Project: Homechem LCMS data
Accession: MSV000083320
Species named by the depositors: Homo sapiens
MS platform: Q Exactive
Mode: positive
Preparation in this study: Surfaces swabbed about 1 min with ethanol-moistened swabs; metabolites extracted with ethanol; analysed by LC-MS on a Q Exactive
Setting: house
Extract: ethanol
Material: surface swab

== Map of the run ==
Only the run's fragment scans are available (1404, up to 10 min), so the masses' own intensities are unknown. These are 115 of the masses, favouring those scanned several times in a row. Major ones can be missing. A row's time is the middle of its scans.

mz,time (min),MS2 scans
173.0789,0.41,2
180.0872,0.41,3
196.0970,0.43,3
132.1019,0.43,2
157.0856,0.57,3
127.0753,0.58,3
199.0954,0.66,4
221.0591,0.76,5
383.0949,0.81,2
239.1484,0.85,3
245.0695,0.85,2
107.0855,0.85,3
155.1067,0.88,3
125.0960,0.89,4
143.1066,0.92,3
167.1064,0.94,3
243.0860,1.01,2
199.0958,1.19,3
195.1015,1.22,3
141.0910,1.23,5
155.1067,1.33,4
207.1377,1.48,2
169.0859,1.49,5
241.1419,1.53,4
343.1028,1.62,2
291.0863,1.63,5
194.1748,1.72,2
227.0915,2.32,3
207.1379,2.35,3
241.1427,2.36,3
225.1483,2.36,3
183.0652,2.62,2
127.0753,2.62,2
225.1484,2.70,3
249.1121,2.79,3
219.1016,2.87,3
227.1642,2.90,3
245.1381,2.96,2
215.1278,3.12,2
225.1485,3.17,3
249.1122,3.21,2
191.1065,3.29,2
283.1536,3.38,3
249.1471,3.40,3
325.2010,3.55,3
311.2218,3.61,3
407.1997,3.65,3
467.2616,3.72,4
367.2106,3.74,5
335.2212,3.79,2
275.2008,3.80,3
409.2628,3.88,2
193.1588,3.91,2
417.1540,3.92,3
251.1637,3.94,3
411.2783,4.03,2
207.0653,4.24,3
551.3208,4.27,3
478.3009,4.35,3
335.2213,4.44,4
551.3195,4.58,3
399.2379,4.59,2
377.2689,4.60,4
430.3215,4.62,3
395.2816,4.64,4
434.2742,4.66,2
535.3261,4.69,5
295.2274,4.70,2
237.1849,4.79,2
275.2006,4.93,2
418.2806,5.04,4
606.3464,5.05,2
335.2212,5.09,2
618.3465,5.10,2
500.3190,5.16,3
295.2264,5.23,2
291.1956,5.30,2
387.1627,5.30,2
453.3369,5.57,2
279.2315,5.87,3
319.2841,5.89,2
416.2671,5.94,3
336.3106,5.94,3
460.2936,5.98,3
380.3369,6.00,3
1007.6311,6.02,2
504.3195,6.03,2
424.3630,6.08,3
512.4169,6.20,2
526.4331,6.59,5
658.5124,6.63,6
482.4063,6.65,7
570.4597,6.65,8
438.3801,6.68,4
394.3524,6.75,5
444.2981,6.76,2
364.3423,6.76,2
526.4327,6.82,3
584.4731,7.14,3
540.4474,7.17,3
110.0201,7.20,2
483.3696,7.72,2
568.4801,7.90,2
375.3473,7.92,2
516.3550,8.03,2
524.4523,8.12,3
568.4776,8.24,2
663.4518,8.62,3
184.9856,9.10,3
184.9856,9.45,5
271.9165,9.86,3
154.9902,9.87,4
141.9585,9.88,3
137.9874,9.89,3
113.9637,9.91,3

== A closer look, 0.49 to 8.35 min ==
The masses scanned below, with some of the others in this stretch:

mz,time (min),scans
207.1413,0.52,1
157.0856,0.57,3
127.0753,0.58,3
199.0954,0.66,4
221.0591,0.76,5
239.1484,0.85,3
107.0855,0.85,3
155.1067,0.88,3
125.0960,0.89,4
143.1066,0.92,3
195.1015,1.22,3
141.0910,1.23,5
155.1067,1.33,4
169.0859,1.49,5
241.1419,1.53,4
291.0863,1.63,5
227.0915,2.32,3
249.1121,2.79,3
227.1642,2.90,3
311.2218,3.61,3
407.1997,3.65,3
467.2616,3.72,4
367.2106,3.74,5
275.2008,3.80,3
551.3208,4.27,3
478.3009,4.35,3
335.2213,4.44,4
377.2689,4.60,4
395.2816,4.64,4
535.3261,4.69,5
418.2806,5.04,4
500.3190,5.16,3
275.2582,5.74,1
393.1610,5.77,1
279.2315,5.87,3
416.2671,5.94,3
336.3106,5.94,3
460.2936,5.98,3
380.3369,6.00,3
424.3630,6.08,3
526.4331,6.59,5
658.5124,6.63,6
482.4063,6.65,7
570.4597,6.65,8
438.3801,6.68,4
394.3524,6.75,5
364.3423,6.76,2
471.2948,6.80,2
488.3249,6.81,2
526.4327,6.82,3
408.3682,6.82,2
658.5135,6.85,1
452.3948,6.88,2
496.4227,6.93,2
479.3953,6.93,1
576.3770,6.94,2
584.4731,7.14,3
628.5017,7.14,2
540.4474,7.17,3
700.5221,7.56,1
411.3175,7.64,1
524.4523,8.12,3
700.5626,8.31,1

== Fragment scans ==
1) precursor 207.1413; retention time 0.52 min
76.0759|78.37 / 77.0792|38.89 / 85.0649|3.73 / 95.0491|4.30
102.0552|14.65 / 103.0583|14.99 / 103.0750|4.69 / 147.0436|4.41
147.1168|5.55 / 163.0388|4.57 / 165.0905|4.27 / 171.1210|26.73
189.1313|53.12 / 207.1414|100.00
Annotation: Composition C9H20NO4+; not identified further. What was isolated is the M+1 isotope of that ion.

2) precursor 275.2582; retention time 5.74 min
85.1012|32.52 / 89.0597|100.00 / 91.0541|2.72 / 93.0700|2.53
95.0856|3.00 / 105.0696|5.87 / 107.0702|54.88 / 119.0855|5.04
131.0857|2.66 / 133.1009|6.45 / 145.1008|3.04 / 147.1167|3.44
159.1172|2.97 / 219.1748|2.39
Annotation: [M+H]+ of C16H34O3; a weak lead is 2-(2-dodecoxyethoxy)ethanol, CCCCCCCCCCCCOCCOCCO or something close to it. Likely class: Organooxygen compounds.
Structure candidates for C16H34O3 [M+H]+, most likely first: 2-(2-dodecoxyethoxy)ethanol, CCCCCCCCCCCCOCCOCCO: 0.43; not listed: 0.57
Annotated peaks: 107.0702 C4H11O3+; 85.1012 C6H13+

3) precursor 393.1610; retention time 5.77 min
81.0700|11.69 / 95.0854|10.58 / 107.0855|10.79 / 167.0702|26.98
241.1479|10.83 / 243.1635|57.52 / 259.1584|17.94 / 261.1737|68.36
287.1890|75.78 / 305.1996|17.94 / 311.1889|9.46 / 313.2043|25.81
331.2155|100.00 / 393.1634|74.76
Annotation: Losses from the precursor: SO3 to 313.2043. Fragments with one fitting formula: 167.0702 C9H11O3+, 107.0855 C8H11+, 95.0854 C7H11+, 81.0700 C6H9+. Formula: undetermined. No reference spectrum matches.

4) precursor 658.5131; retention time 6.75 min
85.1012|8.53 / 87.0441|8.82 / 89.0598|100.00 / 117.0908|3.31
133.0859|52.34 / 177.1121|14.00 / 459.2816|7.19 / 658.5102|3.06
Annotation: Likely formula C33H68O11 ([M+NH4]+, ion C33H72NO11+). Likely class: Organooxygen compounds.
Structure candidates for C33H68O11 [M+NH4]+, most likely first: C13-Alcohol-10-ethoxylate, CCCCCCCCCCCCCOCCOCCOCCOCCOCCOCCOCCOCCOCCOCCO: 0.23; CCCCCCCCCCCC(C)OCCOCCOCCOCCOCCOCCOCCOCCOCCOCCO: 0.20; CC(C)CCCCCCCCCCOCCOCCOCCOCCOCCOCCOCCOCCOCCOCCO: 0.05; not listed: 0.52
Annotated peaks: 658.5102 precursor; 177.1121 C8H17O4+; 133.0859 C6H13O3+; 89.0598 C4H9O2+; 87.0441 C4H7O2+; 85.1012 C6H13+

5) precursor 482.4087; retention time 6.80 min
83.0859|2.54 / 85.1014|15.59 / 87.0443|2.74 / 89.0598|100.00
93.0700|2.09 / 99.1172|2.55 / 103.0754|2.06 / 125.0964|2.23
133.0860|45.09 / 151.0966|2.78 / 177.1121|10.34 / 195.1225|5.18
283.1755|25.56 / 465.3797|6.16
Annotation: Fragments with one fitting formula: 133.0860 C6H13O3+, 89.0598 C4H9O2+, 85.1014 C6H13+. Formula: undetermined. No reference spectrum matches.

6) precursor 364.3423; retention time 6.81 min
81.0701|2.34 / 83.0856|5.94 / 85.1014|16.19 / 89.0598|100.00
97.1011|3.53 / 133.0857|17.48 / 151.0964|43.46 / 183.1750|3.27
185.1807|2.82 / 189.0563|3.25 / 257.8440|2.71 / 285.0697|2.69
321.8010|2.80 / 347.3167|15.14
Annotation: [M+NH4]+ of C20H42O4; a weak lead is 2-[2-(2-tetradecoxyethoxy)ethoxy]ethanol, CCCCCCCCCCCCCCOCCOCCOCCO or something close to it. Likely class: Organooxygen compounds.
Annotated peaks: 151.0964 C6H15O4+; 85.1014 C6H13+; 83.0856 C6H11+

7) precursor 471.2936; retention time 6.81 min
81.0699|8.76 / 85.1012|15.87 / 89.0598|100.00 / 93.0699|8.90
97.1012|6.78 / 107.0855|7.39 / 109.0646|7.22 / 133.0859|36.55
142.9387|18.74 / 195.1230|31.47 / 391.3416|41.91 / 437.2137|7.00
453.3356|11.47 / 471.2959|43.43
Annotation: Fragments with one fitting formula: 133.0859 C6H13O3+, 109.0646 C7H9O+, 107.0855 C8H11+, 97.1012 C7H13+, 93.0699 C7H9+, 89.0598 C4H9O2+, 85.1012 C6H13+, 81.0699 C6H9+. Formula: undetermined. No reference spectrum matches.

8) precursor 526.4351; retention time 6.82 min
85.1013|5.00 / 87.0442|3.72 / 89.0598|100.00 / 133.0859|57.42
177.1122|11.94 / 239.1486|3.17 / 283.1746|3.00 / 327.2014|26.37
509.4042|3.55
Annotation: Fragments with one fitting formula: 133.0859 C6H13O3+, 89.0598 C4H9O2+. Formula: undetermined. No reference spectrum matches.

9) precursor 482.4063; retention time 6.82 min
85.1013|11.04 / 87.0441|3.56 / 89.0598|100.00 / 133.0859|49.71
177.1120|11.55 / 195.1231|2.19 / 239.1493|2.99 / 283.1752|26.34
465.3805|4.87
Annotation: Likely formula C25H52O7 ([M+NH4]+, ion C25H56NO7+). Likely class: Organooxygen compounds.
Structure candidates for C25H52O7 [M+NH4]+, most likely first: CCCCCCCCCCCCCOCCOCCOCCOCCOCCOCCO: 0.27; CCCCCCCCCCCC(C)OCCOCCOCCOCCOCCOCCO (in silico): 0.08; not listed: 0.65
Annotated peaks: 283.1752 C12H27O7+; 85.1013 C6H13+

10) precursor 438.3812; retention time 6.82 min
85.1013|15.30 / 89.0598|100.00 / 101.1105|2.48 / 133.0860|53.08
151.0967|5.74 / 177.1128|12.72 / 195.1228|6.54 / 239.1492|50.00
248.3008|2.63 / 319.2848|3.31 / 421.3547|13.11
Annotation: Losses from the precursor: NH3 to 421.3547. Fragments with one fitting formula: 151.0967 C6H15O4+, 133.0860 C6H13O3+, 89.0598 C4H9O2+, 85.1013 C6H13+. Formula: undetermined. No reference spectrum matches.

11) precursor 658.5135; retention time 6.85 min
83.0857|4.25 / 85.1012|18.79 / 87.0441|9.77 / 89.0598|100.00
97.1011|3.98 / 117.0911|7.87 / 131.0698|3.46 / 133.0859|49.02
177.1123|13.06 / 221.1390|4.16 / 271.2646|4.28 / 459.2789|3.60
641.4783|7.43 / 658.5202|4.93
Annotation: Fragments with one fitting formula: 133.0859 C6H13O3+, 117.0911 C6H13O2+, 89.0598 C4H9O2+, 87.0441 C4H7O2+, 85.1012 C6H13+. Formula: undetermined. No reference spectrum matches.

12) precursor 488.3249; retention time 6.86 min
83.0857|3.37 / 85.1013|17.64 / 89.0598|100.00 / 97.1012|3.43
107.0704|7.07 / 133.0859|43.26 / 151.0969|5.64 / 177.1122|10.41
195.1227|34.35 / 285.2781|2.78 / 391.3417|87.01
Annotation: [M+NH4]+ of C22H46O8S; probably CCCCCCCCCCCCCCOCCOCCOCCOCCOS(=O)(=O)O or a near isomer. Likely class: Organic sulfuric acids and derivatives.
Annotated peaks: 391.3417 C22H47O5+; 195.1227 C8H19O5+; 177.1122 C8H17O4+; 151.0969 C6H15O4+; 133.0859 C6H13O3+; 107.0704 C4H11O3+; 89.0598 C4H9O2+; 85.1013 C6H13+

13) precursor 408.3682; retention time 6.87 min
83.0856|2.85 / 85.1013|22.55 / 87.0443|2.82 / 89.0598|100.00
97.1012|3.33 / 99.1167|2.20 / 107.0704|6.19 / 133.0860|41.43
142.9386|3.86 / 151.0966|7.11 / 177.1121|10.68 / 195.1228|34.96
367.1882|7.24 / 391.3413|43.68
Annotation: [M+NH4]+ of C22H46O5; a weak lead is 2-[2-[2-(2-tetradecoxyethoxy)ethoxy]ethoxy]ethanol, CCCCCCCCCCCCCCOCCOCCOCCOCCO or something close to it. Likely class: Organooxygen compounds.
Annotated peaks: 391.3413 C22H47O5+; 195.1228 C8H19O5+; 151.0966 C6H15O4+; 107.0704 C4H11O3+; 85.1013 C6H13+

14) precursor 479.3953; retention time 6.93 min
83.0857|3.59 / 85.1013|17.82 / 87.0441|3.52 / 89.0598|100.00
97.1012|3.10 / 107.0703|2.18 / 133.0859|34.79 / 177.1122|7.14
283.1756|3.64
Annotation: [M+H]+ of C26H54O7; a weak lead is 3,6,9,12,15,18-Hexaoxadotriacontan-1-ol, CCCCCCCCCCCCCCOCCOCCOCCOCCOCCOCCO or something close to it. Likely class: Organooxygen compounds.
Annotated peaks: 85.1013 C6H13+

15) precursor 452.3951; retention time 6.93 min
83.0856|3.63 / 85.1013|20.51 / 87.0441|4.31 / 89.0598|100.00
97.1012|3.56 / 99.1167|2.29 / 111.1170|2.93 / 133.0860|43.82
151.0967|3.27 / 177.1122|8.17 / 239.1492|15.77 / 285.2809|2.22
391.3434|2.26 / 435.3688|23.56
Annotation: [M+NH4]+ of C24H50O6; probably CCCCCCCCCCCCCCOCCOCCOCCOCCOCCO or a near isomer. Likely class: Organooxygen compounds.
Annotated peaks: 435.3688 C24H51O6+; 239.1492 C10H23O6+; 87.0441 C4H7O2+; 85.1013 C6H13+

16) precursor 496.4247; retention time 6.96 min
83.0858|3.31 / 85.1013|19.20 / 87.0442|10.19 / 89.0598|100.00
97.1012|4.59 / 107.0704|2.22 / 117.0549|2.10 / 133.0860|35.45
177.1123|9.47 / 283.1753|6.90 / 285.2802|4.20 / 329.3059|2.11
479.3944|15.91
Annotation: Appears at about the same time as scan 14, and the two masses fit one molecule, C26H54O7, as [M+H]+ there and [M+NH4]+ here. Without that clue: Fragments with one fitting formula: 133.0860 C6H13O3+, 89.0598 C4H9O2+, 87.0442 C4H7O2+, 85.1013 C6H13+. Formula: undetermined. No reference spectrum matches.

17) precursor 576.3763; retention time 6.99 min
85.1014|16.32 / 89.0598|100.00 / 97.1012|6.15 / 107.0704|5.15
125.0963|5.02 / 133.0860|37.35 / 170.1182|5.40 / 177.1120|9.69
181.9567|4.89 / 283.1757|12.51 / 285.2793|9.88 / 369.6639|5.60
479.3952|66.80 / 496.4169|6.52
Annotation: [M+NH4]+ of C26H54O10S; a weak lead is CCCCCCCCCCCCCCOCCOCCOCCOCCOCCOCCOS(=O)(=O)O or something close to it. Likely class: Organic sulfuric acids and derivatives.
Annotated peaks: 479.3952 C26H55O7+; 285.2793 C18H37O2+; 283.1757 C12H27O7+; 177.1120 C8H17O4+; 170.1182 C9H16NO2+; 133.0860 C6H13O3+; 125.0963 C8H13O+; 107.0704 C4H11O3+; 97.1012 C7H13+; 89.0598 C4H9O2+; 85.1014 C6H13+

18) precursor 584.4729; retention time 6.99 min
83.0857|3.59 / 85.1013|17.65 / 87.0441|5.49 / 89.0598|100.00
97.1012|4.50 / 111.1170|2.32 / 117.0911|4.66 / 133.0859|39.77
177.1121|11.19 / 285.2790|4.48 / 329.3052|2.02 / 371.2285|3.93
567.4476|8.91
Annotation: [M+NH4]+ of C30H62O9; a weak lead is CCCCCCCCCCCCCCOCCOCCOCCOCCOCCOCCOCCOCCO or something close to it. Likely class: Organooxygen compounds.
Annotated peaks: 567.4476 C30H63O9+; 285.2790 C18H37O2+; 177.1121 C8H17O4+; 133.0859 C6H13O3+; 117.0911 C6H13O2+; 97.1012 C7H13+; 89.0598 C4H9O2+; 87.0441 C4H7O2+; 85.1013 C6H13+

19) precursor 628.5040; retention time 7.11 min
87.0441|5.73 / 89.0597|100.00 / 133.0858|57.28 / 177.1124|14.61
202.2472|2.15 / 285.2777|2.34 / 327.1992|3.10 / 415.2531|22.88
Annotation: Fragments with one fitting formula: 133.0858 C6H13O3+, 89.0597 C4H9O2+, 87.0441 C4H7O2+. Formula: undetermined. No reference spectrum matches.

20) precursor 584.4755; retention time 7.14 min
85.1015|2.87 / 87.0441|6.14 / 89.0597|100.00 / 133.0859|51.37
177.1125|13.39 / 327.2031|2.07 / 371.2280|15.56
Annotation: [M+NH4]+ of C30H62O9; a weak lead is CCCCCCCCCCCCCCOCCOCCOCCOCCOCCOCCOCCOCCO or something close to it. Likely class: Organooxygen compounds.
Annotated peaks: 371.2280 C16H35O9+; 177.1125 C8H17O4+; 133.0859 C6H13O3+; 89.0597 C4H9O2+; 87.0441 C4H7O2+

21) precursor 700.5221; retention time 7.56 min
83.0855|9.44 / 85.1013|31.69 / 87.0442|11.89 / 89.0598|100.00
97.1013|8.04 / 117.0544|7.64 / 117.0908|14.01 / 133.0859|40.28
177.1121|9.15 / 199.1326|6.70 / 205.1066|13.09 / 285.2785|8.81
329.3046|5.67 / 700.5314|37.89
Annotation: Best ion formula, uncertain: C35H74NO12+. This scan alone may not settle the call.
Annotated peaks: 329.3046 C20H41O3+; 285.2785 C18H37O2+; 205.1066 C9H17O5+; 199.1326 C11H19O3+; 177.1121 C8H17O4+; 133.0859 C6H13O3+; 117.0908 C6H13O2+; 117.0544 C5H9O3+; 97.1013 C7H13+; 89.0598 C4H9O2+; 87.0442 C4H7O2+; 85.1013 C6H13+; 83.0855 C6H11+

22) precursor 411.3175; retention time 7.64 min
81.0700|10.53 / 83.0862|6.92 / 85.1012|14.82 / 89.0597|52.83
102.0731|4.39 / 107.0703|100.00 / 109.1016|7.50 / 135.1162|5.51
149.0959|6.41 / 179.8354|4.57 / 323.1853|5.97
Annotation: Fragments with one fitting formula: 149.0959 C10H13O+, 109.1016 C8H13+, 107.0703 C4H11O3+, 89.0597 C4H9O2+, 85.1012 C6H13+, 81.0700 C6H9+. Formula: undetermined. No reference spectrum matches.

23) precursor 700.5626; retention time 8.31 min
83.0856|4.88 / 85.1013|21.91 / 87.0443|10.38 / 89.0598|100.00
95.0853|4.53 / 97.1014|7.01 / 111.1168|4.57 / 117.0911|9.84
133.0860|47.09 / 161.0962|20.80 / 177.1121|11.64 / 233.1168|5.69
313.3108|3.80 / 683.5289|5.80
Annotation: Fragments with one fitting formula: 133.0860 C6H13O3+, 117.0911 C6H13O2+, 97.1014 C7H13+, 89.0598 C4H9O2+, 87.0443 C4H7O2+, 85.1013 C6H13+. Formula: undetermined. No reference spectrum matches.

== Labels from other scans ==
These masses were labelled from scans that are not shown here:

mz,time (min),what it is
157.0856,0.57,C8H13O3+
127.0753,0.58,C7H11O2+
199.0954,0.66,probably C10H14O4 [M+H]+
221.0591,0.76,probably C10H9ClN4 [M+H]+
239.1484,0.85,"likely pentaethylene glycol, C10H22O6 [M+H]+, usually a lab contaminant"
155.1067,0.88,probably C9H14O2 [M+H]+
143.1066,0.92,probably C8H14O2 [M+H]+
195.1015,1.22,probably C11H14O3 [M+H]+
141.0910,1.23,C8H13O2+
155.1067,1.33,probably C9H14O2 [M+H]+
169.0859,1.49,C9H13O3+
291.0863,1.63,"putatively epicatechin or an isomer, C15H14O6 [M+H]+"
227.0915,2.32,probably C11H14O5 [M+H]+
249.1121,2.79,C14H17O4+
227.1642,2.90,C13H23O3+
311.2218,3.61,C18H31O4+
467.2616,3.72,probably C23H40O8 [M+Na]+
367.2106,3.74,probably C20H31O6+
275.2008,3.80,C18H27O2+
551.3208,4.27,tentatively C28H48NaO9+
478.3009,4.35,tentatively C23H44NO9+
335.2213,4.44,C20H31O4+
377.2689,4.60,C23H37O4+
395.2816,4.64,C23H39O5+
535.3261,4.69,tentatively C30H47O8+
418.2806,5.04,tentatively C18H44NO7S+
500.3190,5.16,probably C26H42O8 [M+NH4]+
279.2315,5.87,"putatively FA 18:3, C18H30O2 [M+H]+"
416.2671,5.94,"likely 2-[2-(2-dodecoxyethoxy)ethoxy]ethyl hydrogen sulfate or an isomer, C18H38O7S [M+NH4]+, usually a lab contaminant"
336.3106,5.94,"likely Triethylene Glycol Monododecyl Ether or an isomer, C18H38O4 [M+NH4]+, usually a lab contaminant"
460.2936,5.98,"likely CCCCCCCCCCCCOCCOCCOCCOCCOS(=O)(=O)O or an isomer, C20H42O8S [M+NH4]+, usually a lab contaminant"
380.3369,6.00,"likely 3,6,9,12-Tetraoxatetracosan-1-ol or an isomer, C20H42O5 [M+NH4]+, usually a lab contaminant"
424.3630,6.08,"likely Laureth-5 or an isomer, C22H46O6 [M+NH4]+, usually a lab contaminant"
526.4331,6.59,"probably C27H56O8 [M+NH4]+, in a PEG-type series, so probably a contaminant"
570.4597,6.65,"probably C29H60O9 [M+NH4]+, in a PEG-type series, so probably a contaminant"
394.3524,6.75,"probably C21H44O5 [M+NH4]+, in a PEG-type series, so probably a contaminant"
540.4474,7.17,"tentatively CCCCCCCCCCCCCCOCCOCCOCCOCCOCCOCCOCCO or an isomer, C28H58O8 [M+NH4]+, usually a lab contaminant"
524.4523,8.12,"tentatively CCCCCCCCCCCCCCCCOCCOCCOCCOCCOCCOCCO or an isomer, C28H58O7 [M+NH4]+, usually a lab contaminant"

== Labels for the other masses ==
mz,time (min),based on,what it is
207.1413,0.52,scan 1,perhaps an isotope peak of C9H20NO4+
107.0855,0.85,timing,probably [M+H-2H2O]+ of the molecule that gives 143.1066 (C8H14O2)
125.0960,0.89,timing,probably [M+H-H2O]+ of the molecule that gives 143.1066 (C8H14O2)
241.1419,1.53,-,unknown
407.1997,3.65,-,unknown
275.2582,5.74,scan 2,"tentatively 2-(2-dodecoxyethoxy)ethanol or an isomer, C16H34O3 [M+H]+, usually a lab contaminant"
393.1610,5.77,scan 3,unknown
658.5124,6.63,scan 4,probably C33H68O11 [M+NH4]+
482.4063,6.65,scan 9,"probably C25H52O7 [M+NH4]+, in a PEG-type series, so probably a contaminant"
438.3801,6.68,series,"likely a PEG-type polymer or detergent, one of a series with steps of C2H4O"
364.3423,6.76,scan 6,"tentatively 2-[2-(2-tetradecoxyethoxy)ethoxy]ethanol or an isomer, C20H42O4 [M+NH4]+, usually a lab contaminant"
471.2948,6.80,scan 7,unknown
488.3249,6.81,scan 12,"likely CCCCCCCCCCCCCCOCCOCCOCCOCCOS(=O)(=O)O or an isomer, C22H46O8S [M+NH4]+, usually a lab contaminant"
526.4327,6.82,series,"likely a PEG-type polymer or detergent, one of a series with steps of C2H4O"
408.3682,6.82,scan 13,"tentatively 2-[2-[2-(2-tetradecoxyethoxy)ethoxy]ethoxy]ethanol or an isomer, C22H46O5 [M+NH4]+, usually a lab contaminant"
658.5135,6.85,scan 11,unknown
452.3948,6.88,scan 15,"likely CCCCCCCCCCCCCCOCCOCCOCCOCCOCCO or an isomer, C24H50O6 [M+NH4]+, usually a lab contaminant"
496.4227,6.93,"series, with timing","probably [M+NH4]+ of the molecule that gives 479.3953 (tentatively 3,6,9,12,15,18-Hexaoxadotriacontan-1-ol or an isomer), usually a lab contaminant"
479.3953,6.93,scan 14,"tentatively 3,6,9,12,15,18-Hexaoxadotriacontan-1-ol or an isomer, C26H54O7 [M+H]+, usually a lab contaminant"
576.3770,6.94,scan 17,"tentatively CCCCCCCCCCCCCCOCCOCCOCCOCCOCCOCCOS(=O)(=O)O or an isomer, C26H54O10S [M+NH4]+, usually a lab contaminant"
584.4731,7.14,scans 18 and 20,"tentatively CCCCCCCCCCCCCCOCCOCCOCCOCCOCCOCCOCCOCCO or an isomer, C30H62O9 [M+NH4]+, usually a lab contaminant"
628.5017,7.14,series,"likely a PEG-type polymer or detergent, one of a series with steps of C2H4O"
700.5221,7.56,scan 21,tentatively C35H74NO12+
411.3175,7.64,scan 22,unknown
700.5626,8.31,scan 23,unknown

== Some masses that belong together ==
- At 0.92 min, 3 masses probably come from one molecule, C8H14O2: 143.1066 [M+H]+, 125.0960 [M+H-H2O]+ and 107.0855 [M+H-2H2O]+.
- At 6.93 min, 2 masses probably come from one molecule, tentatively 3,6,9,12,15,18-Hexaoxadotriacontan-1-ol or an isomer (C26H54O7), usually a lab contaminant: 479.3953 [M+H]+ and 496.4227 [M+NH4]+.